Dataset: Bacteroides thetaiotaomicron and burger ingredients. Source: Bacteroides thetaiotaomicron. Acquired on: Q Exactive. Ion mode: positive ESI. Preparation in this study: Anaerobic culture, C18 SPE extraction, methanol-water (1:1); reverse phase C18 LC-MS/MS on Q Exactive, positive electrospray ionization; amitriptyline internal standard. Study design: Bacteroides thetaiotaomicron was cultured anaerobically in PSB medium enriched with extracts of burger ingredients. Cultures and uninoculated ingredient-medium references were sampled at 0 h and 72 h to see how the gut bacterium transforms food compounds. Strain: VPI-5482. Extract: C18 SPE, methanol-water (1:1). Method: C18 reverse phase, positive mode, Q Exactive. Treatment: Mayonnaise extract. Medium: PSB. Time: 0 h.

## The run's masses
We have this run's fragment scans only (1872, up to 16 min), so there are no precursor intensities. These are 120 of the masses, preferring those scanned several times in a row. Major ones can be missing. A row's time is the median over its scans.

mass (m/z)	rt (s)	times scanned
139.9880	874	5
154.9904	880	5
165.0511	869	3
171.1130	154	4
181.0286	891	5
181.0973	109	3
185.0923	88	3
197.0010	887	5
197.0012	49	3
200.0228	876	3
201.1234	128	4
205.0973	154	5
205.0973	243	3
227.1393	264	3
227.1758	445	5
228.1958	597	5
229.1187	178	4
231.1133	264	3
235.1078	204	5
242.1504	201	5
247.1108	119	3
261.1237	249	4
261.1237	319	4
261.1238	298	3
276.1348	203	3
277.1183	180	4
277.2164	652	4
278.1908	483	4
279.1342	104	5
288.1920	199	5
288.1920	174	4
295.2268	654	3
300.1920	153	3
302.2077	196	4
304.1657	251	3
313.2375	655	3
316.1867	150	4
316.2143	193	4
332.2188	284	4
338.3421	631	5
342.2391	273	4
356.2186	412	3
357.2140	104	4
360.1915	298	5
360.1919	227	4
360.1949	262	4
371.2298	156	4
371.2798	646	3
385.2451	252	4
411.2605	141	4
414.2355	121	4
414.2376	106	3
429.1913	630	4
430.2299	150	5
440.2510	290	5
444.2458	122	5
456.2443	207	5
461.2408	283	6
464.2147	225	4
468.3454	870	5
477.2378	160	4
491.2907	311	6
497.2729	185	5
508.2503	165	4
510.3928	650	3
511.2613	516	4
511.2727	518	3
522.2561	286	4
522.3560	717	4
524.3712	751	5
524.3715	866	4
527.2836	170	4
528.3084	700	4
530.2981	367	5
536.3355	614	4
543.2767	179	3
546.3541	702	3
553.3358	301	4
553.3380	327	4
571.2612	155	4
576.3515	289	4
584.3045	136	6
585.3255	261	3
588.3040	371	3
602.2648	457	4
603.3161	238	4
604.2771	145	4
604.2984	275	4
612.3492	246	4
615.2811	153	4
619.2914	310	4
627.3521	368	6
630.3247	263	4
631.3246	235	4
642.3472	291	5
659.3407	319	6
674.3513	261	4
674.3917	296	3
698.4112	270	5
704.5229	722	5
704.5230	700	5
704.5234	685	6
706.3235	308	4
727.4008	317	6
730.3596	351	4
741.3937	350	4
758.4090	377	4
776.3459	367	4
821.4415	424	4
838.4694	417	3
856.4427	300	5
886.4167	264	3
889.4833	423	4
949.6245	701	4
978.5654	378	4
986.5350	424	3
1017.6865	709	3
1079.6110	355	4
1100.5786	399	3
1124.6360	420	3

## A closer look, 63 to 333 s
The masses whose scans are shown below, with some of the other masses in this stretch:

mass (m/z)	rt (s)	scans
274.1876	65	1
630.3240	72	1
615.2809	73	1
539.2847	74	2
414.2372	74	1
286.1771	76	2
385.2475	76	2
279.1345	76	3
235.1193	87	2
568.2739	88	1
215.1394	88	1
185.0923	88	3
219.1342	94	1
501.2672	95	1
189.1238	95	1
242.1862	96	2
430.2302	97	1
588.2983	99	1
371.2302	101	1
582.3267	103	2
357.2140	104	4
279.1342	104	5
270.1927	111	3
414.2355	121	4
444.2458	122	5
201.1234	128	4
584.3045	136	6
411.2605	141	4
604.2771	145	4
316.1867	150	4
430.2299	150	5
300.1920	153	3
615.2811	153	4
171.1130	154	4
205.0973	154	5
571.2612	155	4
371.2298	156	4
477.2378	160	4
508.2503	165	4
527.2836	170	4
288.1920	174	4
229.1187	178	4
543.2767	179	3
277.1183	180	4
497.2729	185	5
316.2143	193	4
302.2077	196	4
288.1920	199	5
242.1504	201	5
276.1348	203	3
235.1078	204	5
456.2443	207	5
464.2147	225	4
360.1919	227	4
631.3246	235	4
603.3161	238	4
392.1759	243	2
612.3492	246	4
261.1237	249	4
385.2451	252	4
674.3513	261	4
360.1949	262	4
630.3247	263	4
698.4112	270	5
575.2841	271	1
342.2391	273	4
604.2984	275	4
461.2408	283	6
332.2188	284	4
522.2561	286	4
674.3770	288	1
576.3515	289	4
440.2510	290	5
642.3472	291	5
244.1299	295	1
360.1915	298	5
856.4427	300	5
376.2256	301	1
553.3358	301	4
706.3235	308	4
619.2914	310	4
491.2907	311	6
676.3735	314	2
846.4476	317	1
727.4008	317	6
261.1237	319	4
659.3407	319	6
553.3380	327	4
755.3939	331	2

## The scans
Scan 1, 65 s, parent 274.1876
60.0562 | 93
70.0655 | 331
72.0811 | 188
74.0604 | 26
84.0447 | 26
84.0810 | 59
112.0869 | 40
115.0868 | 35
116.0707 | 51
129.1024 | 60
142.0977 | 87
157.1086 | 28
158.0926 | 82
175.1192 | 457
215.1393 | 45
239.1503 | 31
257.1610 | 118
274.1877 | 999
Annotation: Likely formula C11H23N5O3 ([M+H]+, ion C11H24N5O3+). Likely class: Carboxylic acids and derivatives.
Structure candidates for C11H23N5O3 [M+H]+, most likely first:
- Arg-Val, CC(C)C(NC(=O)C(N)CCCNC(=N)N)C(=O)O 6%
- Valylarginine, CC(C)C(N)C(=O)NC(CCCNC(=N)N)C(=O)O 4%
- something else 90%
Assigned peaks:
- 70.0655 = C4H8N+
- 72.0811 = C4H10N+
- 74.0604 = C3H8NO+
- 84.0447 = C4H6NO+
- 84.0810 = C5H10N+
- 112.0869 = C5H10N3+
- 115.0868 = C5H11N2O+
- 116.0707 = C5H10NO2+
- 129.1024 = C6H13N2O+
- 142.0977 = C6H12N3O+
- 157.1086 = C6H13N4O+
- 158.0926 = C6H12N3O2+
- 175.1192 = C6H15N4O2+
- 215.1393 = C10H19N2O3+
- 239.1503 = C11H19N4O2+
- 257.1610 = C11H21N4O3+
- 274.1877 = precursor

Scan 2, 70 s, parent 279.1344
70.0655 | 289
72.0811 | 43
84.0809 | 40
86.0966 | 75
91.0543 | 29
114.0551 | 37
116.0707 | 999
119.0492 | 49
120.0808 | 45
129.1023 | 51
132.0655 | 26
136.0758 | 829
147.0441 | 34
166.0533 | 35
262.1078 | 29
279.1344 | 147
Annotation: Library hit: tyrosyl-proline; C14H18N2O4; [M+H]+; NC(Cc1ccc(O)cc1)C(=O)N1CCCC1C(=O)O. (Organic acids and derivatives > Carboxylic acids and derivatives).
Assigned peaks:
- 70.0655 = C4H8N+ pyrrolinium (proline/pyrrolidine immonium)
- 72.0811 = C4H10N+
- 84.0809 = C5H10N+
- 86.0966 = C5H12N+
- 91.0543 = C7H7+ benzyl/tropylium
- 114.0551 = C5H8NO2+ (*N1CCCC1C(=O)O)
- 116.0707 = C5H10NO2+ (*N1CCCC1C(=O)O)
- 119.0492 = C8H7O+
- 120.0808 = C8H10N+ phenylalanine immonium
- 136.0758 = C8H10NO+ tyrosine immonium
- 147.0441 = C9H7O2+
- 262.1078 = C14H16NO4+
- 279.1344 = precursor

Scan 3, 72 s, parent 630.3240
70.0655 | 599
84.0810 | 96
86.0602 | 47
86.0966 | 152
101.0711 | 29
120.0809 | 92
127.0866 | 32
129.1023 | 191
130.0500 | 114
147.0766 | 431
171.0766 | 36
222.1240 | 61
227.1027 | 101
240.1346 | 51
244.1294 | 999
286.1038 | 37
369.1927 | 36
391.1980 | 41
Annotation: Likely formula C30H43N7O8 ([M+H]+, ion C30H44N7O8+). Likely class: Polypeptides.
Structure candidates for C30H43N7O8 [M+H]+, most likely first:
- NCCCCC(NC(=O)C1CCC(=O)N1)C(=O)NC(Cc1ccccc1)C(=O)N1CCCC1C(=O)NC(CCC(N)=O)C(=O)O (in silico) 23%
- something else 77%
Assigned peaks:
- 70.0655 = C4H8N+
- 84.0810 = C5H10N+
- 86.0602 = C4H8NO+
- 86.0966 = C5H12N+
- 120.0809 = C8H10N+
- 129.1023 = C6H13N2O+
- 130.0500 = C5H8NO3+
- 147.0766 = C5H11N2O3+
- 222.1240 = C11H16N3O2+
- 227.1027 = C10H15N2O4+
- 240.1346 = C11H18N3O3+
- 244.1294 = C10H18N3O4+
- 391.1980 = C19H27N4O5+

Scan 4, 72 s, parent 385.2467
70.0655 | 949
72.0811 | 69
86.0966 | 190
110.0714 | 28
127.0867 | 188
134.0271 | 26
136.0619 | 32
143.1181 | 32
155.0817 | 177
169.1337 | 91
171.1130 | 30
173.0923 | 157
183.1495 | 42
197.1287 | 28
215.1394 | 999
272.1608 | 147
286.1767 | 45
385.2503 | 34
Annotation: Likely formula C18H32N4O5 ([M+H]+, ion C18H33N4O5+). Likely class: Polypeptides.
Structure candidates for C18H32N4O5 [M+H]+, most likely first:
- CC(C)CC(N)C(=O)NCC(=O)N1CCCC1C(=O)NC(C(=O)O)C(C)C (in silico) 11%
- CCC(C)C(N)C(=O)NCC(=O)N1CCCC1C(=O)NC(C(=O)O)C(C)C (in silico) 9%
- something else 80%
Assigned peaks:
- 70.0655 = C4H8N+
- 72.0811 = C4H10N+
- 86.0966 = C5H12N+
- 127.0867 = C6H11N2O+
- 155.0817 = C7H11N2O2+
- 169.1337 = C9H17N2O+
- 173.0923 = C7H13N2O3+
- 183.1495 = C10H19N2O+
- 215.1394 = C10H19N2O3+
- 272.1608 = C12H22N3O4+
- 286.1767 = C13H24N3O4+

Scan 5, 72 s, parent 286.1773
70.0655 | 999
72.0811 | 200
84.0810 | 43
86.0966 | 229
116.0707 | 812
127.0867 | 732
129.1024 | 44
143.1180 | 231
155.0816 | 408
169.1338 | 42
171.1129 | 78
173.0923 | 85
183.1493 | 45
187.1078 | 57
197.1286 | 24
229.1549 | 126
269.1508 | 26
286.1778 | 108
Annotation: Likely formula C13H23N3O4 ([M+H]+, ion C13H24N3O4+).
Structure candidates for C13H23N3O4 [M+H]+, most likely first:
- Gly-Pro-Ile, CCC(C)C(NC(=O)C1CCCN1C(=O)CN)C(=O)O 15%
- Gly-Pro-Leu, CC(C)CC(NC(=O)C1CCCN1C(=O)CN)C(=O)O 10%
- something else 75%
Assigned peaks:
- 70.0655 = C4H8N+
- 72.0811 = C4H10N+
- 84.0810 = C5H10N+
- 86.0966 = C5H12N+
- 116.0707 = C5H10NO2+
- 127.0867 = C6H11N2O+
- 129.1024 = C6H13N2O+
- 143.1180 = C7H15N2O+
- 155.0816 = C7H11N2O2+
- 169.1338 = C9H17N2O+
- 171.1129 = C8H15N2O2+
- 173.0923 = C7H13N2O3+
- 183.1493 = C10H19N2O+
- 187.1078 = C8H15N2O3+
- 229.1549 = C11H21N2O3+
- 286.1778 = precursor

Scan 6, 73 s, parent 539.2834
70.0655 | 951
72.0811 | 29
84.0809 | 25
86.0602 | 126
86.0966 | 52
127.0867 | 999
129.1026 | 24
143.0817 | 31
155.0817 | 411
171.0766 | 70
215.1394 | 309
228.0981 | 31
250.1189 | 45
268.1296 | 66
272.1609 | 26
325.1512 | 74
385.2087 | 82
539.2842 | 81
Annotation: Likely formula C24H38N6O8 ([M+H]+, ion C24H39N6O8+). Likely class: Polypeptides.
Structure candidates for C24H38N6O8 [M+H]+, most likely first:
- CC(C)C(NC(=O)C1CCCN1C(=O)CNC(=O)C1CC(O)CN1C(=O)C1CCCN1C(=O)CN)C(=O)O (in silico) 15%
- something else 85%
Assigned peaks:
- 70.0655 = C4H8N+
- 86.0602 = C4H8NO+
- 86.0966 = C5H12N+
- 127.0867 = C6H11N2O+
- 155.0817 = C7H11N2O2+
- 171.0766 = C7H11N2O3+
- 215.1394 = C10H19N2O3+
- 250.1189 = C12H16N3O3+
- 268.1296 = C12H18N3O4+
- 325.1512 = C14H21N4O5+
- 385.2087 = C17H29N4O6+
- 539.2842 = precursor

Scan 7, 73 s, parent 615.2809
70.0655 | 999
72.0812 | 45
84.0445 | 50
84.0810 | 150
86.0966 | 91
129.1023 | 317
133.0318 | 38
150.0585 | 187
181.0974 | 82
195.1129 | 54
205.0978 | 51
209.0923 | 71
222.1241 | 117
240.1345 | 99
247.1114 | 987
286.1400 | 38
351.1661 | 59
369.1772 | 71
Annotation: Likely formula C26H42N6O9S ([M+H]+, ion C26H43N6O9S+). Likely class: Polypeptides.
Structure candidates for C26H42N6O9S [M+H]+, most likely first:
- CSCCC(NC(=O)C1CCCN1C(=O)C(CCC(=O)O)NC(=O)C(CCCCN)NC(=O)C1CCC(=O)N1)C(=O)O (in silico) 21%
- something else 79%
Assigned peaks:
- 70.0655 = C4H8N+
- 72.0812 = C4H10N+
- 84.0445 = C4H6NO+
- 84.0810 = C5H10N+
- 86.0966 = C5H12N+
- 129.1023 = C6H13N2O+
- 150.0585 = C5H12NO2S+
- 181.0974 = C9H13N2O2+
- 195.1129 = C10H15N2O2+
- 205.0978 = C11H13N2O2+
- 209.0923 = C10H13N2O3+
- 222.1241 = C11H16N3O2+
- 240.1345 = C11H18N3O3+
- 369.1772 = C16H25N4O6+

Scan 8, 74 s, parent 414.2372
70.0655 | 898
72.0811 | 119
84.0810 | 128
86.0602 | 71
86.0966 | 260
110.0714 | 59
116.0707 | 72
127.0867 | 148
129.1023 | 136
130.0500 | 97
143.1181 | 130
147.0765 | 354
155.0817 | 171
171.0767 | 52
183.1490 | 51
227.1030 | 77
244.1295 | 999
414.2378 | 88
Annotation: Likely formula C18H31N5O6 ([M+H]+, ion C18H32N5O6+). Likely class: Polypeptides.
Structure candidates for C18H31N5O6 [M+H]+, most likely first:
- CC(C)CC(NC(=O)CN)C(=O)N1CCCC1C(=O)NC(CCC(N)=O)C(=O)O (in silico) 6%
- CCC(C)C(NC(=O)CN)C(=O)N1CCCC1C(=O)NC(CCC(N)=O)C(=O)O (in silico) 5%
- something else 89%
Assigned peaks:
- 70.0655 = C4H8N+
- 72.0811 = C4H10N+
- 84.0810 = C5H10N+
- 86.0602 = C4H8NO+
- 86.0966 = C5H12N+
- 110.0714 = C5H8N3+
- 116.0707 = C5H10NO2+
- 127.0867 = C6H11N2O+
- 129.1023 = C6H13N2O+
- 130.0500 = C5H8NO3+
- 143.1181 = C7H15N2O+
- 147.0765 = C5H11N2O3+
- 155.0817 = C7H11N2O2+
- 171.0767 = C7H11N2O3+
- 183.1490 = C10H19N2O+
- 227.1030 = C10H15N2O4+
- 244.1295 = C10H18N3O4+
- 414.2378 = precursor

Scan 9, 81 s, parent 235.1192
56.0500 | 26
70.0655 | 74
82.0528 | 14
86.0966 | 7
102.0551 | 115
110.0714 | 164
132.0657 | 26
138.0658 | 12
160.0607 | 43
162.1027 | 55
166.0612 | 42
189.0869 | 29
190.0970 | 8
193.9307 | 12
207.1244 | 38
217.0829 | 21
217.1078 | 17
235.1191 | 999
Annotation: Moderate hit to Cyclo(his-pro), C(c1cnc[nH]1)C1NC(=O)C2CCCN2C1=O; C11H14N4O2 as [M+H]+. The formula is firmer than the structure. (Carboxylic acids and derivatives).
Assigned peaks:
- 70.0655 = C4H8N+
- 110.0714 = C5H8N3+
- 138.0658 = C6H8N3O+
- 162.1027 = C9H12N3+
- 166.0612 = C7H8N3O2+
- 190.0970 = C10H12N3O+
- 207.1244 = C10H15N4O+
- 217.1078 = C11H13N4O+
- 235.1191 = precursor

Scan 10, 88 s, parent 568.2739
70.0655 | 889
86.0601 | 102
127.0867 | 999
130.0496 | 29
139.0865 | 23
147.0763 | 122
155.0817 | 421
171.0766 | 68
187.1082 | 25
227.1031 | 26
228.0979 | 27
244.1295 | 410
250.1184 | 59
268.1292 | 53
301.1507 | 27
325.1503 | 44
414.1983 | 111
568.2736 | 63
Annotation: Likely formula C24H37N7O9 ([M+H]+, ion C24H38N7O9+). Likely class: Polypeptides.
Structure candidates for C24H37N7O9 [M+H]+, most likely first:
- CC(NC(=O)C1CCCN1C(=O)CNC(=O)C1CC(O)CN1C(=O)C1CCCN1C(=O)CN)C(=O)NCC(=O)O (in silico) 18%
- something else 82%
Assigned peaks:
- 70.0655 = C4H8N+
- 86.0601 = C4H8NO+
- 127.0867 = C6H11N2O+
- 147.0763 = C5H11N2O3+
- 155.0817 = C7H11N2O2+
- 171.0766 = C7H11N2O3+
- 244.1295 = C10H18N3O4+
- 250.1184 = C12H16N3O3+
- 268.1292 = C12H18N3O4+
- 414.1983 = C17H28N5O7+
- 568.2736 = precursor

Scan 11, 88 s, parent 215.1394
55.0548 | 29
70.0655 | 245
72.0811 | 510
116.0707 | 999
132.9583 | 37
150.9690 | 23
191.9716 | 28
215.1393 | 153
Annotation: C10H18N2O3, seen as [M+H]+. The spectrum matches Valylproline, CC(C)C(N)C(=O)N1CCCC1C(=O)O (MSI level 2). (Carboxylic acids and derivatives).
Assigned peaks:
- 55.0548 = C4H7+
- 70.0655 = C4H8N+ pyrrolinium (proline/pyrrolidine immonium)
- 72.0811 = C4H10N+ valine immonium
- 116.0707 = C5H10NO2+ (*N1CCCC1C(=O)O)
- 215.1393 = precursor

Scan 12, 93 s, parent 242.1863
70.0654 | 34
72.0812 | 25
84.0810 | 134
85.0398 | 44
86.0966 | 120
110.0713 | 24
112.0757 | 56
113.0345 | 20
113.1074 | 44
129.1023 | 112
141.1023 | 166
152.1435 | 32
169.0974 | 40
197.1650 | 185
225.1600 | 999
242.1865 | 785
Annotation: Likely formula C12H23N3O2 ([M+H]+, ion C12H24N3O2+).
Structure candidates for C12H23N3O2 [M+H]+, most likely first:
- 3-(4-aminobutyl)-6-(2-methylpropyl)piperazine-2,5-dione, CC(C)CC1NC(=O)C(CCCCN)NC1=O 40%
- 3-(4-aminobutyl)-6-[(2S)-butan-2-yl]piperazine-2,5-dione, CCC(C)C1NC(=O)C(CCCCN)NC1=O (in silico) 10%
- something else 50%
Assigned peaks:
- 84.0810 = C5H10N+
- 85.0398 = C3H5N2O+
- 86.0966 = C5H12N+
- 112.0757 = C6H10NO+
- 113.1074 = C6H13N2+
- 129.1023 = C6H13N2O+
- 141.1023 = C7H13N2O+
- 197.1650 = C11H21N2O+
- 225.1600 = C12H21N2O2+
- 242.1865 = precursor

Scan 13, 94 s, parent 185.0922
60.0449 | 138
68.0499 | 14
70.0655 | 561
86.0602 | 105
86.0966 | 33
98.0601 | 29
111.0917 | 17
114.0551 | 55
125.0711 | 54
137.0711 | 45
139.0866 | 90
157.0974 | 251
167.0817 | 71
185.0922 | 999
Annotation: Composition C8H13N2O3+; not identified further. Likely class: Carboxylic acids and derivatives.
Structure candidates for C8H12N2O3 [M+H]+, most likely first:
- S,R,R-cyclo(Ala, OHPro), CC1N=C(O)C2CC(O)CN2C1=O 23%
- O=C1NC(CO)C(=O)N2CCCC12 4%
- something else 73%
Assigned peaks:
- 60.0449 = C2H6NO+
- 70.0655 = C4H8N+
- 86.0602 = C4H8NO+
- 86.0966 = C5H12N+
- 98.0601 = C5H8NO+
- 114.0551 = C5H8NO2+
- 125.0711 = C6H9N2O+
- 137.0711 = C7H9N2O+
- 139.0866 = C7H11N2O+
- 157.0974 = C7H13N2O2+
- 167.0817 = C8H11N2O2+
- 185.0922 = precursor

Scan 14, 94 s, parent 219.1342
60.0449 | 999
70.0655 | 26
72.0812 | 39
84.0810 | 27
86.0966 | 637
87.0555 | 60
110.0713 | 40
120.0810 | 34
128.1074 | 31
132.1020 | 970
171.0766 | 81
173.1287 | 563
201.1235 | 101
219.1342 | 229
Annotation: Level 2: Serylleucine | C9H18N2O4 | [M+H]+ | O=C(NC(CC(C)C)C(=O)O)C(N)CO Alternative with the same formula: Ser-Ile (CCC(C)C(NC(=O)C(N)CO)C(=O)O). Belongs to Organic acids and derivatives / Carboxylic acids and derivatives.
Assigned peaks:
- 60.0449 = C2H6NO+
- 70.0655 = C4H8N+
- 72.0812 = C4H10N+
- 86.0966 = C5H12N+
- 87.0555 = C3H7N2O+
- 128.1074 = C7H14NO+
- 132.1020 = C6H14NO2+
- 173.1287 = C8H17N2O2+
- 201.1235 = C9H17N2O3+
- 219.1342 = precursor

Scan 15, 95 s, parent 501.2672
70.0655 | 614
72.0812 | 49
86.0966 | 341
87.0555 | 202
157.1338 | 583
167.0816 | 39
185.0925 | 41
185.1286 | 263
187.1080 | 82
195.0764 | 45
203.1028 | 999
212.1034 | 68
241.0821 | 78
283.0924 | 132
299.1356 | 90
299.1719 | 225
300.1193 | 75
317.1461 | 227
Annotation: Likely formula C21H36N6O8 ([M+H]+, ion C21H37N6O8+). Likely class: Polypeptides.
Structure candidates for C21H36N6O8 [M+H]+, most likely first:
- CC(C)CC(NC(=O)C(C)N)C(=O)NC(CC(N)=O)C(=O)N1CCCC1C(=O)NC(CO)C(=O)O (in silico) 16%
- CC(C)CC(NC(=O)C(C)N)C(=O)NC(CC(N)=O)C(=O)NC(CO)C(=O)N1CCCC1C(=O)O 3%
- something else 81%
Assigned peaks:
- 70.0655 = C4H8N+
- 72.0812 = C4H10N+
- 86.0966 = C5H12N+
- 87.0555 = C3H7N2O+
- 157.1338 = C8H17N2O+
- 185.0925 = C8H13N2O3+
- 185.1286 = C9H17N2O2+
- 187.1080 = C8H15N2O3+
- 195.0764 = C9H11N2O3+
- 203.1028 = C8H15N2O4+
- 212.1034 = C9H14N3O3+
- 241.0821 = C10H13N2O5+
- 283.0924 = C12H15N2O6+
- 299.1356 = C12H19N4O5+
- 299.1719 = C13H23N4O4+
- 300.1193 = C12H18N3O6+
- 317.1461 = C12H21N4O6+

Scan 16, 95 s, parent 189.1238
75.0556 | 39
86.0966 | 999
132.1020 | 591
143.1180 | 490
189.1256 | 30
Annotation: Likely formula C8H16N2O3 ([M+H]+, ion C8H17N2O3+). Likely class: Carboxylic acids and derivatives.
Structure candidates for C8H16N2O3 [M+H]+, most likely first:
- Gly-Ile, CCC(C)C(NC(=O)CN)C(=O)O 16%
- Gly-Leu, CC(C)CC(NC(=O)CN)C(=O)O 12%
- something else 72%
Assigned peaks:
- 86.0966 = C5H12N+
- 132.1020 = C6H14NO2+
- 143.1180 = C7H15N2O+
- 189.1256 = precursor

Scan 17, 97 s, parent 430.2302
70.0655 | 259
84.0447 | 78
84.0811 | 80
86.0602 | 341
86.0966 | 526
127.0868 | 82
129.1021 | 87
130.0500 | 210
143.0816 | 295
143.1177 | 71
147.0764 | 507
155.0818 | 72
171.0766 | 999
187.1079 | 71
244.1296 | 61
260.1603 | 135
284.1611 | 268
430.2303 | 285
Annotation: Likely formula C18H31N5O7 ([M+H]+, ion C18H32N5O7+).
Assigned peaks:
- 70.0655 = C4H8N+
- 84.0447 = C4H6NO+
- 84.0811 = C5H10N+
- 86.0602 = C4H8NO+
- 86.0966 = C5H12N+
- 127.0868 = C6H11N2O+
- 129.1021 = C6H13N2O+
- 130.0500 = C5H8NO3+
- 143.0816 = C6H11N2O2+
- 143.1177 = C7H15N2O+
- 147.0764 = C5H11N2O3+
- 155.0818 = C7H11N2O2+
- 171.0766 = C7H11N2O3+
- 187.1079 = C8H15N2O3+
- 244.1296 = C10H18N3O4+
- 260.1603 = C11H22N3O4+
- 284.1611 = C13H22N3O4+
- 430.2303 = precursor

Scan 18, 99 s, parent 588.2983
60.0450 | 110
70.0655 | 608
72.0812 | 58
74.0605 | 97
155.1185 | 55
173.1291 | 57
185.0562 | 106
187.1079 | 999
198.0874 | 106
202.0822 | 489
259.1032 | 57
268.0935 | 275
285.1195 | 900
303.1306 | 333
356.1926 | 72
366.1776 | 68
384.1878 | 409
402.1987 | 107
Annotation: Likely formula C24H41N7O10 ([M+H]+, ion C24H42N7O10+). Likely class: Carboxylic acids and derivatives.
Assigned peaks:
- 60.0450 = C2H6NO+
- 70.0655 = C4H8N+
- 72.0812 = C4H10N+
- 74.0605 = C3H8NO+
- 155.1185 = C8H15N2O+
- 173.1291 = C8H17N2O2+
- 185.0562 = C7H9N2O4+
- 187.1079 = C8H15N2O3+
- 198.0874 = C8H12N3O3+
- 202.0822 = C7H12N3O4+
- 303.1306 = C11H19N4O6+
- 402.1987 = C16H28N5O7+

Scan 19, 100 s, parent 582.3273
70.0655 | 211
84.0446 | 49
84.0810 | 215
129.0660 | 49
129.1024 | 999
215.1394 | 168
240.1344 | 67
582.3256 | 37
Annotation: Composition C26H44N7O8+; not identified further. Likely class: Polypeptides.
Assigned peaks:
- 70.0655 = C4H8N+
- 84.0446 = C4H6NO+
- 84.0810 = C5H10N+
- 129.0660 = C5H9N2O2+
- 129.1024 = C6H13N2O+
- 215.1394 = C10H19N2O3+
- 240.1344 = C11H18N3O3+
- 582.3256 = precursor

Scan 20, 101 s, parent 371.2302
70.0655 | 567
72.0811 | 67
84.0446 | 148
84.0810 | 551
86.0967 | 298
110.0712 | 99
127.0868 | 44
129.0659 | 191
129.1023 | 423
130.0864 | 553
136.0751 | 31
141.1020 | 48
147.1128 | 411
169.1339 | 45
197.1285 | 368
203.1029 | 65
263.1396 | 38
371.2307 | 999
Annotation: Composition C17H31N4O5+; not identified further. Likely class: Polypeptides.
Structure candidates, most likely first:
- Pyroglutamylisoleucyllysine, CCC(C)C(NC(=O)C1CCC(=O)N1)C(=O)NC(CCCCN)C(=O)O as [M+H]+ 21%
- PyroGlu-Leu-Lys, CC(C)CC(NC(=O)C1CCC(=O)N1)C(=O)NC(CCCCN)C(=O)O as [M+H]+ 7%
- glutamylisoleucyllysine, CCC(C)C(NC(=O)C(N)CCC(=O)O)C(=O)NC(CCCCN)C(=O)O as [M+H-H2O]+ 4%
- glutamylleucyllysine, CC(C)CC(NC(=O)C(N)CCC(=O)O)C(=O)NC(CCCCN)C(=O)O as [M+H-H2O]+ 4%
- something else 64%
Assigned peaks:
- 70.0655 = C4H8N+
- 72.0811 = C4H10N+
- 84.0446 = C4H6NO+
- 84.0810 = C5H10N+
- 86.0967 = C5H12N+
- 110.0712 = C5H8N3+
- 127.0868 = C6H11N2O+
- 129.0659 = C5H9N2O2+
- 129.1023 = C6H13N2O+
- 130.0864 = C6H12NO2+
- 136.0751 = C8H10NO+
- 141.1020 = C7H13N2O+
- 147.1128 = C6H15N2O2+
- 169.1339 = C9H17N2O+
- 197.1285 = C10H17N2O2+
- 203.1029 = C8H15N2O4+
- 263.1396 = C14H19N2O3+
- 371.2307 = precursor

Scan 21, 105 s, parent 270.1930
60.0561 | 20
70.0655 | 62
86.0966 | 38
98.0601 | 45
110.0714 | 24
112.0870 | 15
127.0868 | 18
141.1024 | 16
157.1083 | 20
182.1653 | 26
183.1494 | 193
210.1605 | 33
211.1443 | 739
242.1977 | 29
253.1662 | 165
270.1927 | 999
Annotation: Likely formula C12H23N5O2 ([M+H]+, ion C12H24N5O2+). Likely class: Carboxylic acids and derivatives.
Structure candidates for C12H23N5O2 [M+H]+, most likely first:
- cyclo(L-Leu-Arg), CC(C)CC1NC(=O)C(CCCNC(=N)N)NC1=O 44%
- CCC(C)C1NC(=O)C(CCCNC(=N)N)NC1=O (in silico) 7%
- something else 49%
Assigned peaks:
- 70.0655 = C4H8N+
- 86.0966 = C5H12N+
- 98.0601 = C5H8NO+
- 183.1494 = C10H19N2O+
- 210.1605 = C11H20N3O+
- 211.1443 = C11H19N2O2+
- 253.1662 = C12H21N4O2+
- 270.1927 = precursor

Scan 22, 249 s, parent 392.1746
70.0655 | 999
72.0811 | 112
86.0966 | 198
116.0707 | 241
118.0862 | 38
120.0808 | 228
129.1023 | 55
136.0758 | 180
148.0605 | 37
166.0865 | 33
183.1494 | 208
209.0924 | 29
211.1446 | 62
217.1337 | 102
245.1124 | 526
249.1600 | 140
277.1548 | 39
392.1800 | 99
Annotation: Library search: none. No confident formula. Small ions: 136.0758 C8H10NO+, 129.1023 C6H13N2O+, 120.0808 C8H10N+, 116.0707 C5H10NO2+, 86.0966 C5H12N+, 72.0811 C4H10N+, 70.0655 C4H8N+.

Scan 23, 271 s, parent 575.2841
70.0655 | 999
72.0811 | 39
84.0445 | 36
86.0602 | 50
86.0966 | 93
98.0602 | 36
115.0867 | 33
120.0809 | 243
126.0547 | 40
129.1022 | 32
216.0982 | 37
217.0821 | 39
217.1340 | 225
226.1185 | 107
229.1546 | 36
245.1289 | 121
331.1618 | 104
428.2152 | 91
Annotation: [M+H]+ of C27H38N6O8; probably NC(=O)CCC(NC(=O)C1CCCN1C(=O)C1CCCN1C(=O)C(N)Cc1ccccc1)C(=O)NC(CO)C(=O)O or a near isomer. Likely class: Polypeptides.
Assigned peaks:
- 70.0655 = C4H8N+
- 86.0602 = C4H8NO+
- 86.0966 = C5H12N+
- 120.0809 = C8H10N+
- 126.0547 = C6H8NO2+
- 217.1340 = C13H17N2O+
- 226.1185 = C10H16N3O3+
- 245.1289 = C14H17N2O2+
- 331.1618 = C13H23N4O6+
- 428.2152 = C18H30N5O7+

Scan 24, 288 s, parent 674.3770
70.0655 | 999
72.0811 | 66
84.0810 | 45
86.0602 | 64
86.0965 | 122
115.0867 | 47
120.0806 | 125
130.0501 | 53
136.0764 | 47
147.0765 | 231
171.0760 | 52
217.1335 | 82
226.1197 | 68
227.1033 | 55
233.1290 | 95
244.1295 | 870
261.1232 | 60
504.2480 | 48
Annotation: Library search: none. No confident formula. Small ions: 171.0760 C7H11N2O3+, 147.0765 C5H11N2O3+, 130.0501 C5H8NO3+, 120.0806 C8H10N+, 86.0965 C5H12N+, 86.0602 C4H8NO+, 72.0811 C4H10N+, 70.0655 C4H8N+.

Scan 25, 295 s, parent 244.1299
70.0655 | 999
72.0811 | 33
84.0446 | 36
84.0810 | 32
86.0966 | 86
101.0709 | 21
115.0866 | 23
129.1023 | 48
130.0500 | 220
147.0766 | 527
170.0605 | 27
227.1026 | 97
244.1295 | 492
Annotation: [M+H]+ of C10H17N3O4; probably Pro-Gln, NC(=O)CCC(NC(=O)C1CCCN1)C(=O)O or a near isomer. Likely class: Carboxylic acids and derivatives.
Assigned peaks:
- 70.0655 = C4H8N+
- 86.0966 = C5H12N+
- 129.1023 = C6H13N2O+
- 130.0500 = C5H8NO3+
- 147.0766 = C5H11N2O3+
- 227.1026 = C10H15N2O4+
- 244.1295 = precursor

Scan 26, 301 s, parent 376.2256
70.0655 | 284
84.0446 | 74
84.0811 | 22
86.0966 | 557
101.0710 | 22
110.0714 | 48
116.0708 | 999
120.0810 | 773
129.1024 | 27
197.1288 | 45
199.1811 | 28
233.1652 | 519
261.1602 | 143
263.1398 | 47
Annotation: Tentatively Leu-Phe-Pro, CC(C)CC(N)C(=O)NC(Cc1ccccc1)C(=O)N1CCCC1C(=O)O or a related isomer (C20H29N3O4, [M+H]+). Likely class: Carboxylic acids and derivatives.
Structure candidates for C20H29N3O4 [M+H]+, most likely first:
- Leu-Phe-Pro, CC(C)CC(N)C(=O)NC(Cc1ccccc1)C(=O)N1CCCC1C(=O)O 25%
- Ile-Phe-Pro, CCC(C)C(N)C(=O)NC(Cc1ccccc1)C(=O)N1CCCC1C(=O)O 9%
- Phe-Leu-Pro, CC(C)CC(NC(=O)C(N)Cc1ccccc1)C(=O)N1CCCC1C(=O)O 4%
- Phe-Ile-Pro, CCC(C)C(NC(=O)C(N)Cc1ccccc1)C(=O)N1CCCC1C(=O)O 4%
- something else 58%
Assigned peaks:
- 70.0655 = C4H8N+
- 84.0446 = C4H6NO+
- 86.0966 = C5H12N+
- 110.0714 = C5H8N3+
- 116.0708 = C5H10NO2+
- 120.0810 = C8H10N+
- 197.1288 = C10H17N2O2+
- 233.1652 = C14H21N2O+
- 261.1602 = C15H21N2O2+
- 263.1398 = C14H19N2O3+

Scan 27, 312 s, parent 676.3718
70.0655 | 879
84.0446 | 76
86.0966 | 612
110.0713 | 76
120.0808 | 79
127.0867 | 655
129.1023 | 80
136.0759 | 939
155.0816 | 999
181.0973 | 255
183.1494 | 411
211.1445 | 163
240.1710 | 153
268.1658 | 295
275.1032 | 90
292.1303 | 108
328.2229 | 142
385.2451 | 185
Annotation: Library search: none. No confident formula. Small ions: 155.0816 C7H11N2O2+, 136.0759 C8H10NO+, 129.1023 C6H13N2O+, 127.0867 C6H11N2O+, 120.0808 C8H10N+, 110.0713 C5H8N3+, 86.0966 C5H12N+, 84.0446 C4H6NO+, 70.0655 C4H8N+.

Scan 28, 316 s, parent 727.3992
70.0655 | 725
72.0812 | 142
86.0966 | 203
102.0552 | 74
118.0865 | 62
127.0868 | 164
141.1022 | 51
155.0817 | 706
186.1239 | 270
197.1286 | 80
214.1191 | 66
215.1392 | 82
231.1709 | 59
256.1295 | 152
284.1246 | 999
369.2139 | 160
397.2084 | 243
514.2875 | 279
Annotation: Tentative composition C32H55N8O11+.
Assigned peaks:
- 70.0655 = C4H8N+
- 72.0812 = C4H10N+
- 86.0966 = C5H12N+
- 102.0552 = C4H8NO2+
- 118.0865 = C5H12NO2+
- 127.0868 = C6H11N2O+
- 141.1022 = C7H13N2O+
- 155.0817 = C7H11N2O2+
- 186.1239 = C8H16N3O2+
- 197.1286 = C10H17N2O2+
- 214.1191 = C9H16N3O3+
- 215.1392 = C10H19N2O3+
- 231.1709 = C11H23N2O3+
- 256.1295 = C11H18N3O4+
- 514.2875 = C23H40N5O8+

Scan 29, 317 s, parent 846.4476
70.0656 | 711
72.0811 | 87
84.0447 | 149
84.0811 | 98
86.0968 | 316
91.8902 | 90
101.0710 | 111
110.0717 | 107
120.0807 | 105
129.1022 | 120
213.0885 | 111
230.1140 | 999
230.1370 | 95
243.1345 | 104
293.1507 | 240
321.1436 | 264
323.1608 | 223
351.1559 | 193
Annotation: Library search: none. No confident formula. Small ions: 129.1022 C6H13N2O+, 120.0807 C8H10N+, 101.0710 C4H9N2O+, 86.0968 C5H12N+, 84.0811 C5H10N+, 84.0447 C4H6NO+, 72.0811 C4H10N+, 70.0656 C4H8N+.

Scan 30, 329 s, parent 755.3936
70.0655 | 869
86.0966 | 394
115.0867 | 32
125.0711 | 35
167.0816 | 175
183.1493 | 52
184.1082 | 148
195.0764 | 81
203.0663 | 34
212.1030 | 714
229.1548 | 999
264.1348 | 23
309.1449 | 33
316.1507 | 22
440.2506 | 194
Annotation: Likely formula C33H54N8O12 ([M+H]+, ion C33H55N8O12+).
Assigned peaks:
- 70.0655 = C4H8N+
- 86.0966 = C5H12N+
- 167.0816 = C8H11N2O2+
- 183.1493 = C10H19N2O+
- 184.1082 = C8H14N3O2+
- 195.0764 = C9H11N2O3+
- 212.1030 = C9H14N3O3+
- 229.1548 = C11H21N2O3+

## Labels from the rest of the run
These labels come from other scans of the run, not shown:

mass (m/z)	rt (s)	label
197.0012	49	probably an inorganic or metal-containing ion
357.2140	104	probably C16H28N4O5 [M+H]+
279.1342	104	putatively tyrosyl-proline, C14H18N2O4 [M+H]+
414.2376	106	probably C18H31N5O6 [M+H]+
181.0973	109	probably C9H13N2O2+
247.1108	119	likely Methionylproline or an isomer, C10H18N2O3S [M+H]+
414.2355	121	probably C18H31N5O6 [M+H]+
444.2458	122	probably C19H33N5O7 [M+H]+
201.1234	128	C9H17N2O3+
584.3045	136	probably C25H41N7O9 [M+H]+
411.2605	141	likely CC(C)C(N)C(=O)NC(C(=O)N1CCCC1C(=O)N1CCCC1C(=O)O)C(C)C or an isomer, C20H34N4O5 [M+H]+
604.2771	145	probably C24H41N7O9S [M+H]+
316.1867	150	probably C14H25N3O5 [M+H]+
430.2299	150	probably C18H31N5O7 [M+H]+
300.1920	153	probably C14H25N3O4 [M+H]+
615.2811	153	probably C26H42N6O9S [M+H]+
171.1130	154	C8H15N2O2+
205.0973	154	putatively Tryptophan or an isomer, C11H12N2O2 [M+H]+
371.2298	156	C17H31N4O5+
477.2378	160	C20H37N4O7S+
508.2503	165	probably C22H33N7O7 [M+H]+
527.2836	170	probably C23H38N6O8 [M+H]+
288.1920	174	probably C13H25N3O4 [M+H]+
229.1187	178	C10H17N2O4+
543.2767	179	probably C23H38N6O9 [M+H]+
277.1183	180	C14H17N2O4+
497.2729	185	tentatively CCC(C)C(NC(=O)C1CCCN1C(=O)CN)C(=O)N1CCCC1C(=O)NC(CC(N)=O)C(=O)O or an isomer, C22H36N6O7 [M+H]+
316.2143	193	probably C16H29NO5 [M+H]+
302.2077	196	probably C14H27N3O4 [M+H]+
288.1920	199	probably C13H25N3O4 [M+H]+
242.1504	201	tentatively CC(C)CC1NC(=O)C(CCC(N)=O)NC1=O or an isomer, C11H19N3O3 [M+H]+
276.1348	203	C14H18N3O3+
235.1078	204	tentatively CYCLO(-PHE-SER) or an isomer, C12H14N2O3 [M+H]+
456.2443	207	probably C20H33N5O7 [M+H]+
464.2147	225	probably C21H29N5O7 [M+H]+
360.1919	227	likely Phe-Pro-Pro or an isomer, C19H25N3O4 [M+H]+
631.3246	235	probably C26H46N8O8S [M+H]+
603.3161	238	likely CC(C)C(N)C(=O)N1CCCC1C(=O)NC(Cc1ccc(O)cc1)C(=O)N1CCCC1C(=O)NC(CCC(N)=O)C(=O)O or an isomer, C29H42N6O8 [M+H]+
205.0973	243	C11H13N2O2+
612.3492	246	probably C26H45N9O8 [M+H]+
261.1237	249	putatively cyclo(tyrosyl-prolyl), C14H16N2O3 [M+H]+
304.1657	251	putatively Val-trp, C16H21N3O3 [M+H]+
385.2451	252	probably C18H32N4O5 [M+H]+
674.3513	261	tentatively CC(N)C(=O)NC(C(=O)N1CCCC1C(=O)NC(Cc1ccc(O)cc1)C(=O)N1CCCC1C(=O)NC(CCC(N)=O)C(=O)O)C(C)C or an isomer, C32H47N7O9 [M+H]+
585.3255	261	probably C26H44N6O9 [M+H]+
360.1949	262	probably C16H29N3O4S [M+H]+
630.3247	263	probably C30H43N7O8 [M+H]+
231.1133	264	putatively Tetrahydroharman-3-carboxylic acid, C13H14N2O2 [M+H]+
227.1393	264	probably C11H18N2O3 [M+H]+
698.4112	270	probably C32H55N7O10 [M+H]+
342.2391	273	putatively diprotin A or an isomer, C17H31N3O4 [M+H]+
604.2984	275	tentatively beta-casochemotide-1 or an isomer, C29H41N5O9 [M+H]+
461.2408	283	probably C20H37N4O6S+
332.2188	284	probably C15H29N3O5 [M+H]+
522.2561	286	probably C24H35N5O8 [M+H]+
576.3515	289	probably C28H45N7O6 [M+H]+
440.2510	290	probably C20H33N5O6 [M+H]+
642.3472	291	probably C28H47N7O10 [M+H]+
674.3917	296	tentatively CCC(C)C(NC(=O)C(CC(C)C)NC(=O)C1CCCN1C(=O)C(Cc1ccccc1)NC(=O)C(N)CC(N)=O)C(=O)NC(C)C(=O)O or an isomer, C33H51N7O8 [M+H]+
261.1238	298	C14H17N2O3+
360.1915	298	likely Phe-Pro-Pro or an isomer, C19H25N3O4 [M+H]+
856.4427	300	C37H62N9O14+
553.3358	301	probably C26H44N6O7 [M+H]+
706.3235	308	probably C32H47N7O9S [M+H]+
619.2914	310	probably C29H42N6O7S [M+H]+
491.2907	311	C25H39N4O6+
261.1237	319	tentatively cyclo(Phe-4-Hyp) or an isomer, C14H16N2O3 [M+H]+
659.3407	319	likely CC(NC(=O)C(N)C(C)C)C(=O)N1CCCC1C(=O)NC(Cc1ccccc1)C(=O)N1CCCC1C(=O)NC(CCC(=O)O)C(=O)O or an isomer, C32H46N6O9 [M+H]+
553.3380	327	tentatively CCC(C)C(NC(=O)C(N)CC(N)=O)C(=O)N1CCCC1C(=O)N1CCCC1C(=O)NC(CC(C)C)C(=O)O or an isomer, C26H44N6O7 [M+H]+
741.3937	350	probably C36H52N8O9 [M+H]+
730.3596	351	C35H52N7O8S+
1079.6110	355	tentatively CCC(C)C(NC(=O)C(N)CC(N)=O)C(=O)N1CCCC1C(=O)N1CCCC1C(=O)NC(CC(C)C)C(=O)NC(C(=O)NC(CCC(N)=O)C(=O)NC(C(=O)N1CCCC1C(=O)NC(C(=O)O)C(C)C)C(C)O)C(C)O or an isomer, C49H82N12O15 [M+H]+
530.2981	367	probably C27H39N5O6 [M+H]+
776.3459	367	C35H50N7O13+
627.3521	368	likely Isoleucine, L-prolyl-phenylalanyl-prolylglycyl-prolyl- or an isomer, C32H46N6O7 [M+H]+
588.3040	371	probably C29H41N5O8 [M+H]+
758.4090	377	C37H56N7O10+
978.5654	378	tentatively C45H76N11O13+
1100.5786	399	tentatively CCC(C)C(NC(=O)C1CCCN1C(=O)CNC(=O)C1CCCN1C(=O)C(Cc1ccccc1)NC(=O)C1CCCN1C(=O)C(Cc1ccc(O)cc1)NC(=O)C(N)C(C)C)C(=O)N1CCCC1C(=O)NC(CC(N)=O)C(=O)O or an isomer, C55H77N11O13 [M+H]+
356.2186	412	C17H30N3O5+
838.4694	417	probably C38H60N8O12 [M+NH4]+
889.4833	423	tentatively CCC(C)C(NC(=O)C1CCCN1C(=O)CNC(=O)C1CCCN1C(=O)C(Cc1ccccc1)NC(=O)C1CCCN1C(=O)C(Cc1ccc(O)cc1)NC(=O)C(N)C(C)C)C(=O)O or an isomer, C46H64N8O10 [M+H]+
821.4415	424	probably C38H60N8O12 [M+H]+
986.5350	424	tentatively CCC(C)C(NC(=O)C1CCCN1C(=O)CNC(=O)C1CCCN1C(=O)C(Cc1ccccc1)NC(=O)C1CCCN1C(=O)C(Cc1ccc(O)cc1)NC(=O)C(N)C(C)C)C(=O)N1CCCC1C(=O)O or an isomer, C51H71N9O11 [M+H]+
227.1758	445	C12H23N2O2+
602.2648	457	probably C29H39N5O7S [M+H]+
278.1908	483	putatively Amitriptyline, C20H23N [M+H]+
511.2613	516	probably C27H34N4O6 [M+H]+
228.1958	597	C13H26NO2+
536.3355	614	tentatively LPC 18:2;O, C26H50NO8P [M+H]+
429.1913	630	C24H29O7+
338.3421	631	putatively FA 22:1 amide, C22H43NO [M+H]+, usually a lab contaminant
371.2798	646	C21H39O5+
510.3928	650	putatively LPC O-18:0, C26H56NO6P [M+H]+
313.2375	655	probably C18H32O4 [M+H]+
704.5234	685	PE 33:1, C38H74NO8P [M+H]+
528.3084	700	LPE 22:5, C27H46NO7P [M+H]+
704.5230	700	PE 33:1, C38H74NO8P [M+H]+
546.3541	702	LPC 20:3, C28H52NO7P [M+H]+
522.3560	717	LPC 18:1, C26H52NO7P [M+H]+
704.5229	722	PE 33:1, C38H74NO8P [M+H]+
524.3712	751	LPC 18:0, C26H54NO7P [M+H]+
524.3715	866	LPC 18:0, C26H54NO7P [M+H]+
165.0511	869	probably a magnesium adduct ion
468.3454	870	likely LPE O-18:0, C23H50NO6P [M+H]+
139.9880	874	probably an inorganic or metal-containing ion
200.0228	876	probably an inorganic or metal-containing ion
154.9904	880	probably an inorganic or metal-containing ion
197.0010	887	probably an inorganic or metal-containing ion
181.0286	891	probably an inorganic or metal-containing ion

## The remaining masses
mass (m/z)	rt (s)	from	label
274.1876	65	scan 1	probably C11H23N5O3 [M+H]+
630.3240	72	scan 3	probably C30H43N7O8 [M+H]+
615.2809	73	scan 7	probably C26H42N6O9S [M+H]+
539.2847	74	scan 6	probably C24H38N6O8 [M+H]+
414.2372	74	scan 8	probably C18H31N5O6 [M+H]+
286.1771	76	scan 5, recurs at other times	probably C13H23N3O4 [M+H]+ (perhaps background, or a peak's tail)
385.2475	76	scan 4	probably C18H32N4O5 [M+H]+
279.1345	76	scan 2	putatively tyrosyl-proline, C14H18N2O4 [M+H]+
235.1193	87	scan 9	tentatively Cyclo(his-pro) or an isomer, C11H14N4O2 [M+H]+
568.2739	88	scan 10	probably C24H37N7O9 [M+H]+
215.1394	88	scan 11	putatively Valylproline, C10H18N2O3 [M+H]+
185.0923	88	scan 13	C8H13N2O3+
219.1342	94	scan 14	putatively Serylleucine or an isomer, C9H18N2O4 [M+H]+
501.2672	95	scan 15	probably C21H36N6O8 [M+H]+
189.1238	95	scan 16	probably C8H16N2O3 [M+H]+
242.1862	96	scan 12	probably C12H23N3O2 [M+H]+
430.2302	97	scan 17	probably C18H31N5O7 [M+H]+
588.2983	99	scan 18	probably C24H41N7O10 [M+H]+
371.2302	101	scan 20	C17H31N4O5+
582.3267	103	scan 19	C26H44N7O8+
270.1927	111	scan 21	probably C12H23N5O2 [M+H]+
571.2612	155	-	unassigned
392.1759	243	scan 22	unassigned
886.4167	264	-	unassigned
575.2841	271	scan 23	likely NC(=O)CCC(NC(=O)C1CCCN1C(=O)C1CCCN1C(=O)C(N)Cc1ccccc1)C(=O)NC(CO)C(=O)O or an isomer, C27H38N6O8 [M+H]+
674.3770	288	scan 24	unassigned
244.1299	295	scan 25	likely Pro-Gln or an isomer, C10H17N3O4 [M+H]+
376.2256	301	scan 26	tentatively Leu-Phe-Pro or an isomer, C20H29N3O4 [M+H]+
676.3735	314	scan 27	unassigned
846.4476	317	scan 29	unassigned
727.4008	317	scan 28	tentatively C32H55N8O11+
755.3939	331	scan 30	probably C33H54N8O12 [M+H]+
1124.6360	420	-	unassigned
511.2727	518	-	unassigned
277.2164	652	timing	probably [M+H-2H2O]+ of the molecule that gives 313.2375 (C18H32O4)
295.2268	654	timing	probably [M+H-H2O]+ of the molecule that gives 313.2375 (C18H32O4)
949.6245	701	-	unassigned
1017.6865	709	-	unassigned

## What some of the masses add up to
- At 655 s, 3 masses probably come from one molecule, C18H32O4: 313.2375 [M+H]+, 295.2268 [M+H-H2O]+ and 277.2164 [M+H-2H2O]+.